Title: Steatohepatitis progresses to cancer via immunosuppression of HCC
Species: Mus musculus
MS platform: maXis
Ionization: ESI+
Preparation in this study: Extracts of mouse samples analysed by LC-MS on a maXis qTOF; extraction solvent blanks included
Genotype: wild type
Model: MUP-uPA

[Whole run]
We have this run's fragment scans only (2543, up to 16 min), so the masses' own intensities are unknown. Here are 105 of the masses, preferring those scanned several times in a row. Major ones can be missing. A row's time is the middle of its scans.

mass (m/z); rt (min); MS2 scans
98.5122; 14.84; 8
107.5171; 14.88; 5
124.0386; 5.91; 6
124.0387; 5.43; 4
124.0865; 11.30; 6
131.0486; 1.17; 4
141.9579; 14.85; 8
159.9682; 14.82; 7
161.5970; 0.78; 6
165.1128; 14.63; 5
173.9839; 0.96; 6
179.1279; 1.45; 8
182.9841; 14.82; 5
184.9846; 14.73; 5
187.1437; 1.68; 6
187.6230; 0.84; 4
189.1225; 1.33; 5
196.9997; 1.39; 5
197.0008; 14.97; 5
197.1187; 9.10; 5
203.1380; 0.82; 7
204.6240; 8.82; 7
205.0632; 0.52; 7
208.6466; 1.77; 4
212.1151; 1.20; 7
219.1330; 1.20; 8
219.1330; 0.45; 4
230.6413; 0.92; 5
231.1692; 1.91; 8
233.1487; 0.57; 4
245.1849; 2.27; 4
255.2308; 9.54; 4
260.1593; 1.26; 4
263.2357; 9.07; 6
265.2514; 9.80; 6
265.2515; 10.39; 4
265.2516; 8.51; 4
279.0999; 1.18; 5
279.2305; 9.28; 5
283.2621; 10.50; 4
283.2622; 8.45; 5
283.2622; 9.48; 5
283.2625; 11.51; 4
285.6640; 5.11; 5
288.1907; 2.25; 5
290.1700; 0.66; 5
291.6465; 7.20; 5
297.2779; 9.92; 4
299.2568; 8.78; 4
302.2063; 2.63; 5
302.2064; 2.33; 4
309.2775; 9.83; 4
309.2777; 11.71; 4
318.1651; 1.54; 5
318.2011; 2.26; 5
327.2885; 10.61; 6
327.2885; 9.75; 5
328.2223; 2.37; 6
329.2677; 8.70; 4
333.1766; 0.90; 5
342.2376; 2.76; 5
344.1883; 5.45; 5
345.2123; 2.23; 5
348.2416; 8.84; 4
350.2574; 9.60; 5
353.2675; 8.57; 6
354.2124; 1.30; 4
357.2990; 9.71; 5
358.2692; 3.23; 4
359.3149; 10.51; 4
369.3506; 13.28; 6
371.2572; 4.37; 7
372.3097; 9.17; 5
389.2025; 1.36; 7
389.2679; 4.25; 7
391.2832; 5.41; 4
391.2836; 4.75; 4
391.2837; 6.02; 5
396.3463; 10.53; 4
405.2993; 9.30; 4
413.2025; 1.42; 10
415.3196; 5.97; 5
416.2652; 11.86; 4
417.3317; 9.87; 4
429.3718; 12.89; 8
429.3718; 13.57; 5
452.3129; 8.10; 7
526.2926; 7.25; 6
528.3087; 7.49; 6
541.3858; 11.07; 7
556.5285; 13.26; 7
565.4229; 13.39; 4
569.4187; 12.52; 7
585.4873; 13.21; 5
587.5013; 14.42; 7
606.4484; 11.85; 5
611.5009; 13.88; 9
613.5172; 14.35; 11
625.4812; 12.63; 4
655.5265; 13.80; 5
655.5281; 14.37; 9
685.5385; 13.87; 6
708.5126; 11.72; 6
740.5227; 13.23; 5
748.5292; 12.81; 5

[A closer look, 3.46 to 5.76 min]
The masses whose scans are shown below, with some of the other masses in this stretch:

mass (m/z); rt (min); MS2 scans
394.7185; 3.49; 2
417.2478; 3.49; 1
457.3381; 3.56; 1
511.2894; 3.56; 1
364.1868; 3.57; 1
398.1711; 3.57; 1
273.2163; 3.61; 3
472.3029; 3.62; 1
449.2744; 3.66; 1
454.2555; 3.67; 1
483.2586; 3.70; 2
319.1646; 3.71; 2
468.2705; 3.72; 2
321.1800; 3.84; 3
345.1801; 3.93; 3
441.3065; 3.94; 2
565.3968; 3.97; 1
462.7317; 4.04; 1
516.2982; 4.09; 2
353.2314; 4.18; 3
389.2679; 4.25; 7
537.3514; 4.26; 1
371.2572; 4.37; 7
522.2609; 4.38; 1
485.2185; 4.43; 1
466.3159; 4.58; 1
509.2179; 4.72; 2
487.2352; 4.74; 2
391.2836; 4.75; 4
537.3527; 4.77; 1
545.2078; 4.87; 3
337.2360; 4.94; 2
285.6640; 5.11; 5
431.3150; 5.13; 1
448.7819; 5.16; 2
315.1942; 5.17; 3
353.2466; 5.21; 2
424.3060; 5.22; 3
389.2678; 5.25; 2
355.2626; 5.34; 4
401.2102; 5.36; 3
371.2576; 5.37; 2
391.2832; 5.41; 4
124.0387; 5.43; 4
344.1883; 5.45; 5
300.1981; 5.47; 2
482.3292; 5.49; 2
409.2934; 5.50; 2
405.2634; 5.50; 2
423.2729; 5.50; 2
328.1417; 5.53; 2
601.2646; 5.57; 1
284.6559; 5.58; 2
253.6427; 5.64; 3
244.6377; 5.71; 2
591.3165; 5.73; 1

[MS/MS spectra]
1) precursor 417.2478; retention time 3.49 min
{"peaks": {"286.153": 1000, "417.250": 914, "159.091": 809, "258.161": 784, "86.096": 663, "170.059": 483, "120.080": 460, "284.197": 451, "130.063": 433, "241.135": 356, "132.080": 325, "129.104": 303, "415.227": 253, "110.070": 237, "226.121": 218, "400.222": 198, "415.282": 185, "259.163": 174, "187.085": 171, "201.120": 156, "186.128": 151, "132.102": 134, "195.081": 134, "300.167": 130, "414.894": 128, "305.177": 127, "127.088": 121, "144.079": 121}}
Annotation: Ion C22H33N4O4+, likely [M+H]+ of C22H32N4O4; structure open. Estimated probability 0.91.
Structure candidates for C22H32N4O4 [M+H]+, most likely first: CC(C)CC(NC(=O)C(NC(=O)C(N)Cc1c[nH]c2ccccc12)C(C)C)C(=O)O, p=0.14; CCC(C)C(NC(=O)C(NC(=O)C(N)Cc1c[nH]c2ccccc12)C(C)C)C(=O)O, p=0.10; other, p=0.76
Peak formulas, by exact mass: 86.096 C5H12N+; 110.070 C5H8N3+; 120.080 C8H10N+; 130.063 C9H8N+; 132.080 C9H10N+; 132.102 C6H14NO2+; 144.079 C10H10N+; 159.091 C10H11N2+; 170.059 C11H8NO+; 186.128 C13H16N+; 187.085 C11H11N2O+; 195.081 C14H11O+; 226.121 C15H16NO+; 286.153 C16H20N3O2+; 300.167 C17H22N3O2+; 305.177 C19H21N4+; 400.222 C22H30N3O4+; 417.250 precursor

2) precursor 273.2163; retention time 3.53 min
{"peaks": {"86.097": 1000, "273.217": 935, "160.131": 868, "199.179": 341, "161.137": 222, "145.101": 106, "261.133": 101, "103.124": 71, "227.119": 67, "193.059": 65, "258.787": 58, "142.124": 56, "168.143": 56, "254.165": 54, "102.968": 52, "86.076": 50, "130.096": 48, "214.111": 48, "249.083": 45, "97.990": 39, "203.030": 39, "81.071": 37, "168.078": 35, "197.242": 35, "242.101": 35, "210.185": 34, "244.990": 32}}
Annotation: Ion C14H29N2O3+, likely [M+H]+ of C14H28N2O3; structure open. Estimated probability 0.89.
Structure candidates for C14H28N2O3 [M+H]+, most likely first: CC(C)CC(CNC(=O)C(N)CC(C)C)CC(=O)O, p=0.10; CCOC(=O)C(NC(=O)C(N)CC(C)C)C(C)CC (in silico), p=0.04; other, p=0.86
Peak formulas, by exact mass: 86.097 C5H12N+; 103.124 C5H15N2+; 145.101 C11H13+; 199.179 C11H23N2O+; 273.217 precursor

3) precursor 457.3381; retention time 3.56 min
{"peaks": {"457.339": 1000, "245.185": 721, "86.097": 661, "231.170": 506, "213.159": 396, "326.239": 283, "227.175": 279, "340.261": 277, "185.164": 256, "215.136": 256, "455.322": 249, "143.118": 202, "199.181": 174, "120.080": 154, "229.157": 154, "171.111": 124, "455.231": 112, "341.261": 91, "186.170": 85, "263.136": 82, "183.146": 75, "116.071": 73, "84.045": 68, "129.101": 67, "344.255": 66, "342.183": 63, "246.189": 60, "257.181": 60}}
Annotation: Ion C23H45N4O5+, likely [M+H]+ of C23H44N4O5; structure open. Estimated probability 0.96.
Peak formulas, by exact mass: 84.045 C4H6NO+; 86.097 C5H12N+; 116.071 C5H10NO2+; 120.080 C8H10N+; 129.101 C6H13N2O+; 143.118 C7H15N2O+; 171.111 C8H15N2O2+; 185.164 C10H21N2O+; 199.181 C11H23N2O+; 213.159 C11H21N2O2+; 215.136 C10H19N2O3+; 227.175 C12H23N2O2+; 231.170 C11H23N2O3+; 245.185 C12H25N2O3+; 263.136 C9H19N4O5+; 457.339 precursor

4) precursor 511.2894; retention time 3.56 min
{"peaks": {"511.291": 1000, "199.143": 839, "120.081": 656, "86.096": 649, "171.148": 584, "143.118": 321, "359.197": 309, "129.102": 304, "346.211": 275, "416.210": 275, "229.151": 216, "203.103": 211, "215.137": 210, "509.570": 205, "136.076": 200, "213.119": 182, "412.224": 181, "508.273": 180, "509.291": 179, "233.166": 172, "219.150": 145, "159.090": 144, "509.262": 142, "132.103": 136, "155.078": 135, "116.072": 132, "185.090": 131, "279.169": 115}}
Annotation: By mass alone: 120.081 C8H10N+, 86.096 C5H12N+. Possible markers: 120.081 (phenylalanine immonium), 86.096 (leucine or isoleucine immonium).

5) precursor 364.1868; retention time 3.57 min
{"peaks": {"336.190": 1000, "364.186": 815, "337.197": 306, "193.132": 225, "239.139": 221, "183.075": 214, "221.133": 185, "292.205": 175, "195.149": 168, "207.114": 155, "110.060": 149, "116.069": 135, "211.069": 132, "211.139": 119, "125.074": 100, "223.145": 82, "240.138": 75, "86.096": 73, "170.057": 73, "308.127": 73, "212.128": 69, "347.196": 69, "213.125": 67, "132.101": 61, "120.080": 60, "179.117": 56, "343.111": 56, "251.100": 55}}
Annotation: Best ion formula, uncertain: C18H26N3O5+. A better scan would help confirm this. Estimated probability 0.89.
Peak formulas, by exact mass: 86.096 C5H12N+; 110.060 C6H8NO+; 116.069 C5H10NO2+; 120.080 C8H10N+; 132.101 C6H14NO2+; 179.117 C10H15N2O+; 183.075 C8H11N2O3+; 193.132 C11H17N2O+; 195.149 C11H19N2O+; 207.114 C16H15+; 211.069 C9H11N2O4+; 212.128 C11H18NO3+; 221.133 C17H17+; 223.145 C12H19N2O2+; 239.139 C12H19N2O3+; 240.138 C16H18NO+; 251.100 C12H15N2O4+; 336.190 C17H26N3O4+; 364.186 precursor

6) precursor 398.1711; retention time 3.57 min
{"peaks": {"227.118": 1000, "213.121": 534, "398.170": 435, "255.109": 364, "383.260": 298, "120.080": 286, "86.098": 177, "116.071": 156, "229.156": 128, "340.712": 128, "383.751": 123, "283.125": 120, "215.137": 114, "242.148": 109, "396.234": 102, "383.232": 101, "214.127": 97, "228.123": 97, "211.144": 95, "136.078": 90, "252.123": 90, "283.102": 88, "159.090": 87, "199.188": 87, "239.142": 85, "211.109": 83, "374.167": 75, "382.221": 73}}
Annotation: Ion C21H24N3O5+, likely [M+H]+ of C21H23N3O5; structure open. A better scan would help confirm this. Estimated probability 0.89.
Peak formulas, by exact mass: 116.071 C5H10NO2+; 120.080 C8H10N+; 159.090 C10H11N2+; 211.144 C11H19N2O2+; 213.121 C10H17N2O3+; 227.118 C14H15N2O+; 239.142 C17H19O+; 252.123 C13H18NO4+; 283.125 C13H19N2O5+; 398.170 precursor

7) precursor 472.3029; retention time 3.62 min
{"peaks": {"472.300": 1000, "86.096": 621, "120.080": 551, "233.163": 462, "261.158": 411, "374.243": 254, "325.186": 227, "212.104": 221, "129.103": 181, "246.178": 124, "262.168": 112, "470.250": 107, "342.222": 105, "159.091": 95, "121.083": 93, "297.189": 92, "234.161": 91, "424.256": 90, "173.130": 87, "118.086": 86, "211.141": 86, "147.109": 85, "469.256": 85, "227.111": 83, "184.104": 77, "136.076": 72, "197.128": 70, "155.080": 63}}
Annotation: By mass alone: 136.076 C8H10NO+, 129.103 C6H13N2O+, 118.086 C5H12NO2+, 86.096 C5H12N+. Possible markers: 86.096 (leucine or isoleucine immonium).

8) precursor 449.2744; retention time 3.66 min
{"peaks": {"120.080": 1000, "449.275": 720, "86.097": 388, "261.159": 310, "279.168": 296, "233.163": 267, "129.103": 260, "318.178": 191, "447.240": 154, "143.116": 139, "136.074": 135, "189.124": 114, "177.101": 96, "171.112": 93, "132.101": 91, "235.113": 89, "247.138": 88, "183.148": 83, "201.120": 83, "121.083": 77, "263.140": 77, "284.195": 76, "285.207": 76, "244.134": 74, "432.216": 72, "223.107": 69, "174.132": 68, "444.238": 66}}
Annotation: Best ion formula, uncertain: C23H37N4O5+. Estimated probability 0.78.
Peak formulas, by exact mass: 86.097 C5H12N+; 120.080 C8H10N+; 129.103 C6H13N2O+; 132.101 C6H14NO2+; 136.074 C8H10NO+; 143.116 C7H15N2O+; 171.112 C8H15N2O2+; 177.101 C10H13N2O+; 183.148 C10H19N2O+; 189.124 C8H17N2O3+; 223.107 C11H15N2O3+; 233.163 C14H21N2O+; 244.134 C15H18NO2+; 247.138 C9H19N4O4+; 261.159 C15H21N2O2+; 263.140 C14H19N2O3+; 284.195 C14H26N3O3+; 318.178 C17H24N3O3+; 449.275 precursor

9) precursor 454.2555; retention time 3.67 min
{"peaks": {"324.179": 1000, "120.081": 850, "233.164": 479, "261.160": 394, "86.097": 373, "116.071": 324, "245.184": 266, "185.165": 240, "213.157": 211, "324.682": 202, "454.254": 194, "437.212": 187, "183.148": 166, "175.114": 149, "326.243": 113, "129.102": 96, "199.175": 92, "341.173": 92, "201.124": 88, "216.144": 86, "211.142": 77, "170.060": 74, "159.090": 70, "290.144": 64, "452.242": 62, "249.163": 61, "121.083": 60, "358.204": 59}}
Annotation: By mass alone: 120.081 C8H10N+, 116.071 C5H10NO2+, 86.097 C5H12N+. Possible markers: 120.081 (phenylalanine immonium), 86.097 (leucine or isoleucine immonium).

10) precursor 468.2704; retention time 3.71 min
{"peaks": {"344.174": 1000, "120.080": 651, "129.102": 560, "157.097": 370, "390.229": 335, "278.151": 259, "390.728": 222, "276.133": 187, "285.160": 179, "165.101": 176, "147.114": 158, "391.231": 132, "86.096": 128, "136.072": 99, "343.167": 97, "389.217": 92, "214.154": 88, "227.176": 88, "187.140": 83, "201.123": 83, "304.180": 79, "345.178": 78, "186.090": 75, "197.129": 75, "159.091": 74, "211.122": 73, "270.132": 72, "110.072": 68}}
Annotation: By mass alone: 120.080 C8H10N+, 86.096 C5H12N+. Possible markers: 120.080 (phenylalanine immonium).

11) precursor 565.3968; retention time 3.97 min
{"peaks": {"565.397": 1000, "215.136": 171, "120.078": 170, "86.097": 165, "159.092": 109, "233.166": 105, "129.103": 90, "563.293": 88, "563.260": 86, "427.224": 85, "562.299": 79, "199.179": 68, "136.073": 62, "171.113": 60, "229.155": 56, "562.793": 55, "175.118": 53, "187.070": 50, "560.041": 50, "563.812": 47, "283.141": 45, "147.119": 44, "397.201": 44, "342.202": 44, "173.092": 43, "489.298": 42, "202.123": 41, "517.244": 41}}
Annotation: By mass alone: 129.103 C6H13N2O+, 86.097 C5H12N+. Possible markers: 86.097 (leucine or isoleucine immonium).

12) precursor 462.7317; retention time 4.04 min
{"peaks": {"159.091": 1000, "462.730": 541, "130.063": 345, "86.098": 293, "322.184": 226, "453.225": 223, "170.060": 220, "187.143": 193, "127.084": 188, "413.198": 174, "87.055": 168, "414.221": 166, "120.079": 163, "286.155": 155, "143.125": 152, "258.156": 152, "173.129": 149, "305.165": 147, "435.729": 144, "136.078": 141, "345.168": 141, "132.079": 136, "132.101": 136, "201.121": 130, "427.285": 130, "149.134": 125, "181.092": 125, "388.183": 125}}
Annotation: By mass alone: 87.055 C3H7N2O+.

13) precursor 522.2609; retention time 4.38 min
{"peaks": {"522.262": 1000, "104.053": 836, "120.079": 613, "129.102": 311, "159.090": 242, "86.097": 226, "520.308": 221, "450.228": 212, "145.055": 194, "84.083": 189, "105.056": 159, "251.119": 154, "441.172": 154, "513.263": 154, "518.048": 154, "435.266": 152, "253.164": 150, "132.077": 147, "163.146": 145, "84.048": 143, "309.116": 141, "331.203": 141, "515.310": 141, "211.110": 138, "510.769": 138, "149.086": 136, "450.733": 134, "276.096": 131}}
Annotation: Best ion formula, uncertain: C29H41KNO5+. Another ion of the same compound would help confirm this.

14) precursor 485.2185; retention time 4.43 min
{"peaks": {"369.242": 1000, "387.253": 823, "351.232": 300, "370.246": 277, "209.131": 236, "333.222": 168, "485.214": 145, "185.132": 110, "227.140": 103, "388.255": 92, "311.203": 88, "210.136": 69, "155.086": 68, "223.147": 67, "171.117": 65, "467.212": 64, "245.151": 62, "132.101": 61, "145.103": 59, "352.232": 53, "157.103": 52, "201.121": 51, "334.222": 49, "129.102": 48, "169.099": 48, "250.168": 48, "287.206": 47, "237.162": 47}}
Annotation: Composition C24H37O8S+; not identified further. Estimated probability 0.99.
Peak formulas, by exact mass: 145.103 C8H17S+; 155.086 C12H11+; 157.103 C9H17S+; 169.099 C13H13+; 171.117 C13H15+; 185.132 C14H17+; 209.131 C16H17+; 223.147 C17H19+; 237.162 C18H21+; 245.151 C16H21O2+; 333.222 C21H33OS+; 351.232 C21H35O2S+; 369.242 C21H37O3S+; 387.253 C24H35O4+; 467.212 C24H35O7S+; 485.214 precursor

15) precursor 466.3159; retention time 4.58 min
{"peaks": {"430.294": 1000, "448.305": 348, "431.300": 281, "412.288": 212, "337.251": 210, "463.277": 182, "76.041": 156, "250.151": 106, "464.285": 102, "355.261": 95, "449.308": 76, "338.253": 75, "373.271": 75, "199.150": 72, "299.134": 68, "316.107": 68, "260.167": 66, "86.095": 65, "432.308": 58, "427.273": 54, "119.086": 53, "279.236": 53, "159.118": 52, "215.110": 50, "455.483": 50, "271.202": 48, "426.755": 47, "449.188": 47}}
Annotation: Composition C26H44NO6+; not identified further. Estimated probability 1.00.
Peak formulas, by exact mass: 86.095 C5H12N+; 119.086 C9H11+; 337.251 C24H33O+; 355.261 C24H35O2+; 373.271 C24H37O3+; 430.294 C26H40NO4+; 448.305 C26H42NO5+

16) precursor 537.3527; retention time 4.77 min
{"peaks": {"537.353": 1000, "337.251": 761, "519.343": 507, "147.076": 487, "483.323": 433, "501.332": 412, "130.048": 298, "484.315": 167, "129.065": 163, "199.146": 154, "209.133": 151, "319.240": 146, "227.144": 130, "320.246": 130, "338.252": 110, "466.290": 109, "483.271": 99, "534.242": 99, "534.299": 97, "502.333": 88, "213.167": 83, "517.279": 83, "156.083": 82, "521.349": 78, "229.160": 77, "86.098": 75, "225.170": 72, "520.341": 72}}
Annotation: Level 3: C29H48N2O7 | [M+H]+ | Gln-CA or isomer | C1CC2C3C(O)CC4CC(O)CCC4(C)C3CC(O)C2(C)C1C(C)CCC(=O)NC(CCC(N)=O)C(=O)O.
Peak formulas, by exact mass: 129.065 C5H9N2O2+; 130.048 C5H8NO3+; 147.076 C5H11N2O3+; 209.133 C16H17+; 227.144 C16H19O+; 483.323 C29H43N2O4+; 501.332 C29H45N2O5+; 519.343 C29H47N2O6+; 537.353 precursor

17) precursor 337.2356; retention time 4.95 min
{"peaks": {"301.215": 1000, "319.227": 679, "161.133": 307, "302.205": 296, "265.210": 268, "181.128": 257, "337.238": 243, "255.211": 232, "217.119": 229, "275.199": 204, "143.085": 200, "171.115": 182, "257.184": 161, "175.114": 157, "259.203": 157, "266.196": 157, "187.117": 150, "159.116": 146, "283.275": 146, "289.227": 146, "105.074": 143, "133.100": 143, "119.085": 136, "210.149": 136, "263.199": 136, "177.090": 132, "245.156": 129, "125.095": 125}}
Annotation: Composition C20H33O4+; not identified further. Estimated probability 0.99.
Peak formulas, by exact mass: 119.085 C9H11+; 125.095 C8H13O+; 133.100 C10H13+; 143.085 C11H11+; 159.116 C12H15+; 161.133 C12H17+; 171.115 C13H15+; 177.090 C11H13O2+; 255.211 C19H27+; 259.203 C18H27O+; 263.199 C17H27O2+; 275.199 C18H27O2+; 301.215 C20H29O2+; 319.227 C20H31O3+; 337.238 precursor

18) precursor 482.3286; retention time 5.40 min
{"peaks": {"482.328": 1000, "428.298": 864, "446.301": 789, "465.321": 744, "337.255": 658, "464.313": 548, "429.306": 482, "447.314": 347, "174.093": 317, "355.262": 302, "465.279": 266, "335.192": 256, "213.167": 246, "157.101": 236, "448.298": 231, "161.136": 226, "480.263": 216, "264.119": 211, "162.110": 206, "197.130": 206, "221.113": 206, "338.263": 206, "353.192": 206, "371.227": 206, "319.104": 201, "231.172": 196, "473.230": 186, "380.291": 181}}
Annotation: [M+H]+ of C27H47NO4S; a weak lead is CSCCNC(=O)CCC(C)C1CCC2C3C(O)CC4CC(O)CCC4(C)C3CC(O)C12C or something close to it. A better scan would help confirm this. Estimated probability 0.52.
Structure candidates for C27H47NO4S [M+H]+, most likely first: CSCCNC(=O)CCC(C)C1CCC2C3C(O)CC4CC(O)CCC4(C)C3CC(O)C12C, p=0.37; CSCCNC(=O)CCC(C)C1CCC2C3C(O)C(O)C4CC(O)CCC4(C)C3CCC12C, p=0.11; other, p=0.52
Peak formulas, by exact mass: 157.101 C12H13+; 161.136 C9H21S+; 174.093 C8H16NOS+; 197.130 C15H17+; 213.167 C13H25S+; 231.172 C16H23O+; 337.255 C21H37OS+; 355.262 C24H35O2+; 428.298 C27H42NOS+; 464.313 C27H46NO3S+; 482.328 precursor

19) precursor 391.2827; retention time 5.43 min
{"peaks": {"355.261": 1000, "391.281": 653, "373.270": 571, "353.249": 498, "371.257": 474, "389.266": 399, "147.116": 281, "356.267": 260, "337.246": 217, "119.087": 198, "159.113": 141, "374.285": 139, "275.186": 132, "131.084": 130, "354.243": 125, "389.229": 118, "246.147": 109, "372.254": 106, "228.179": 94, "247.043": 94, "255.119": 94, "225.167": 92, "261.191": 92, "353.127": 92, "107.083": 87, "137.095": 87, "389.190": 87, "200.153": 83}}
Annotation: Composition C24H39O4+; not identified further.

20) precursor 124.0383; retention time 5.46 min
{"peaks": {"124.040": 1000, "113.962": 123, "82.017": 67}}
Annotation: Composition C6H6NO2+; not identified further. A better scan would help confirm this.

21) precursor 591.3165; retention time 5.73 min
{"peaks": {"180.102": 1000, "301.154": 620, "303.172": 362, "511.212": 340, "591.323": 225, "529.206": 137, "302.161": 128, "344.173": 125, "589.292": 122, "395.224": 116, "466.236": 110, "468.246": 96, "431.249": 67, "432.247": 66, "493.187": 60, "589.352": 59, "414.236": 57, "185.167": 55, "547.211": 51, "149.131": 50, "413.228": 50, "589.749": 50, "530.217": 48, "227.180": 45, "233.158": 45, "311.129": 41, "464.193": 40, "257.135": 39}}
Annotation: Best ion formula, uncertain: C33H43N4O6+. Estimated probability 0.65. Likely class: Tetrapyrroles and derivatives.
Peak formulas, by exact mass: 149.131 C11H17+; 180.102 C10H14NO2+; 227.180 C17H23+; 301.154 C17H21N2O3+; 303.172 C22H23O+; 344.173 C22H22N3O+; 414.236 C23H32N3O4+; 432.247 C23H34N3O5+; 468.246 C26H34N3O5+

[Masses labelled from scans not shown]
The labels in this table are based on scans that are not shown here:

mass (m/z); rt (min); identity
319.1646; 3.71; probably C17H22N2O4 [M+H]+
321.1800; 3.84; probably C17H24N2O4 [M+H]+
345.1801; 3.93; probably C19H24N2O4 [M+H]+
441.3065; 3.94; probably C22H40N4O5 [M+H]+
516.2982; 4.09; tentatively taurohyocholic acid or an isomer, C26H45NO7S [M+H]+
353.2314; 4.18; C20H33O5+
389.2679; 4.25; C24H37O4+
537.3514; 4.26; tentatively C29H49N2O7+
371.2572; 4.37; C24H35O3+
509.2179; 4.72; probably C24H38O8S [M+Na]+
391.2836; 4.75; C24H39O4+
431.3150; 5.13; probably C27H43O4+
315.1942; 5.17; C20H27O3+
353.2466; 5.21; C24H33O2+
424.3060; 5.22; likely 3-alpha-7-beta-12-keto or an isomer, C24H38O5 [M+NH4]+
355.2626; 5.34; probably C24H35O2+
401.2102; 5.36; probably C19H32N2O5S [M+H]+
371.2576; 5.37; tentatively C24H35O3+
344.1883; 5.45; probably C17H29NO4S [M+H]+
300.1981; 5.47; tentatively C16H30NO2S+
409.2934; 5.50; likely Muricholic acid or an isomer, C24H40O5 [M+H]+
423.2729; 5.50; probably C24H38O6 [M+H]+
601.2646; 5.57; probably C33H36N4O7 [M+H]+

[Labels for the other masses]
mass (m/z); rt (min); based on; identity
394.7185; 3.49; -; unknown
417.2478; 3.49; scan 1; probably C22H32N4O4 [M+H]+
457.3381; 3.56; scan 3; probably C23H44N4O5 [M+H]+
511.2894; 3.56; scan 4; unknown
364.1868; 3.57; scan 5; tentatively C18H26N3O5+
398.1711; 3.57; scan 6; probably C21H23N3O5 [M+H]+
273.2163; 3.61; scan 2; probably C14H28N2O3 [M+H]+
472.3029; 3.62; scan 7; unknown
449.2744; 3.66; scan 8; tentatively C23H37N4O5+
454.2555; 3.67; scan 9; unknown
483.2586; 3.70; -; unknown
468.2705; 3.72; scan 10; unknown
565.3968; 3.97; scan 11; unknown
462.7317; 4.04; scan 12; unknown
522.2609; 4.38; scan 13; tentatively C29H41KNO5+
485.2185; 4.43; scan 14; C24H37O8S+
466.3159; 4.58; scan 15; C26H44NO6+
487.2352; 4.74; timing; probably [M+H]+ of the molecule that gives 509.2179 (C24H38O8S)
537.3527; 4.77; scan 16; tentatively Gln-CA or an isomer, C29H48N2O7 [M+H]+
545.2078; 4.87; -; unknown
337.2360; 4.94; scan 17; C20H33O4+
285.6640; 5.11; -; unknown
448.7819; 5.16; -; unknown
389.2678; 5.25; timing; probably [M+H-H2O]+ of the molecule that gives 424.3060 (likely 3-alpha-7-beta-12-keto or an isomer)
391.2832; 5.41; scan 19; probably C24H39O4+
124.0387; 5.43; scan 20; probably C6H6NO2+
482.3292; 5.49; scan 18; tentatively CSCCNC(=O)CCC(C)C1CCC2C3C(O)CC4CC(O)CCC4(C)C3CC(O)C12C or an isomer, C27H47NO4S [M+H]+
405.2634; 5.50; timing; probably [M+H-H2O]+ of the molecule that gives 423.2729 (C24H38O6)
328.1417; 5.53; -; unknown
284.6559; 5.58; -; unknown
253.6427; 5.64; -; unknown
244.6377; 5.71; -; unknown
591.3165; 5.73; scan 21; tentatively C33H43N4O6+

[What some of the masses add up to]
- At 4.72 min, 2 masses probably come from one molecule, C24H38O8S: 509.2179 [M+Na]+ and 487.2352 [M+H]+.
- At 5.22 min, 2 masses probably come from one molecule, likely 3-alpha-7-beta-12-keto or an isomer (C24H38O5): 424.3060 [M+NH4]+ and 389.2678 [M+H-H2O]+.
- At 5.50 min, 2 masses probably come from one molecule, C24H38O6: 423.2729 [M+H]+ and 405.2634 [M+H-H2O]+.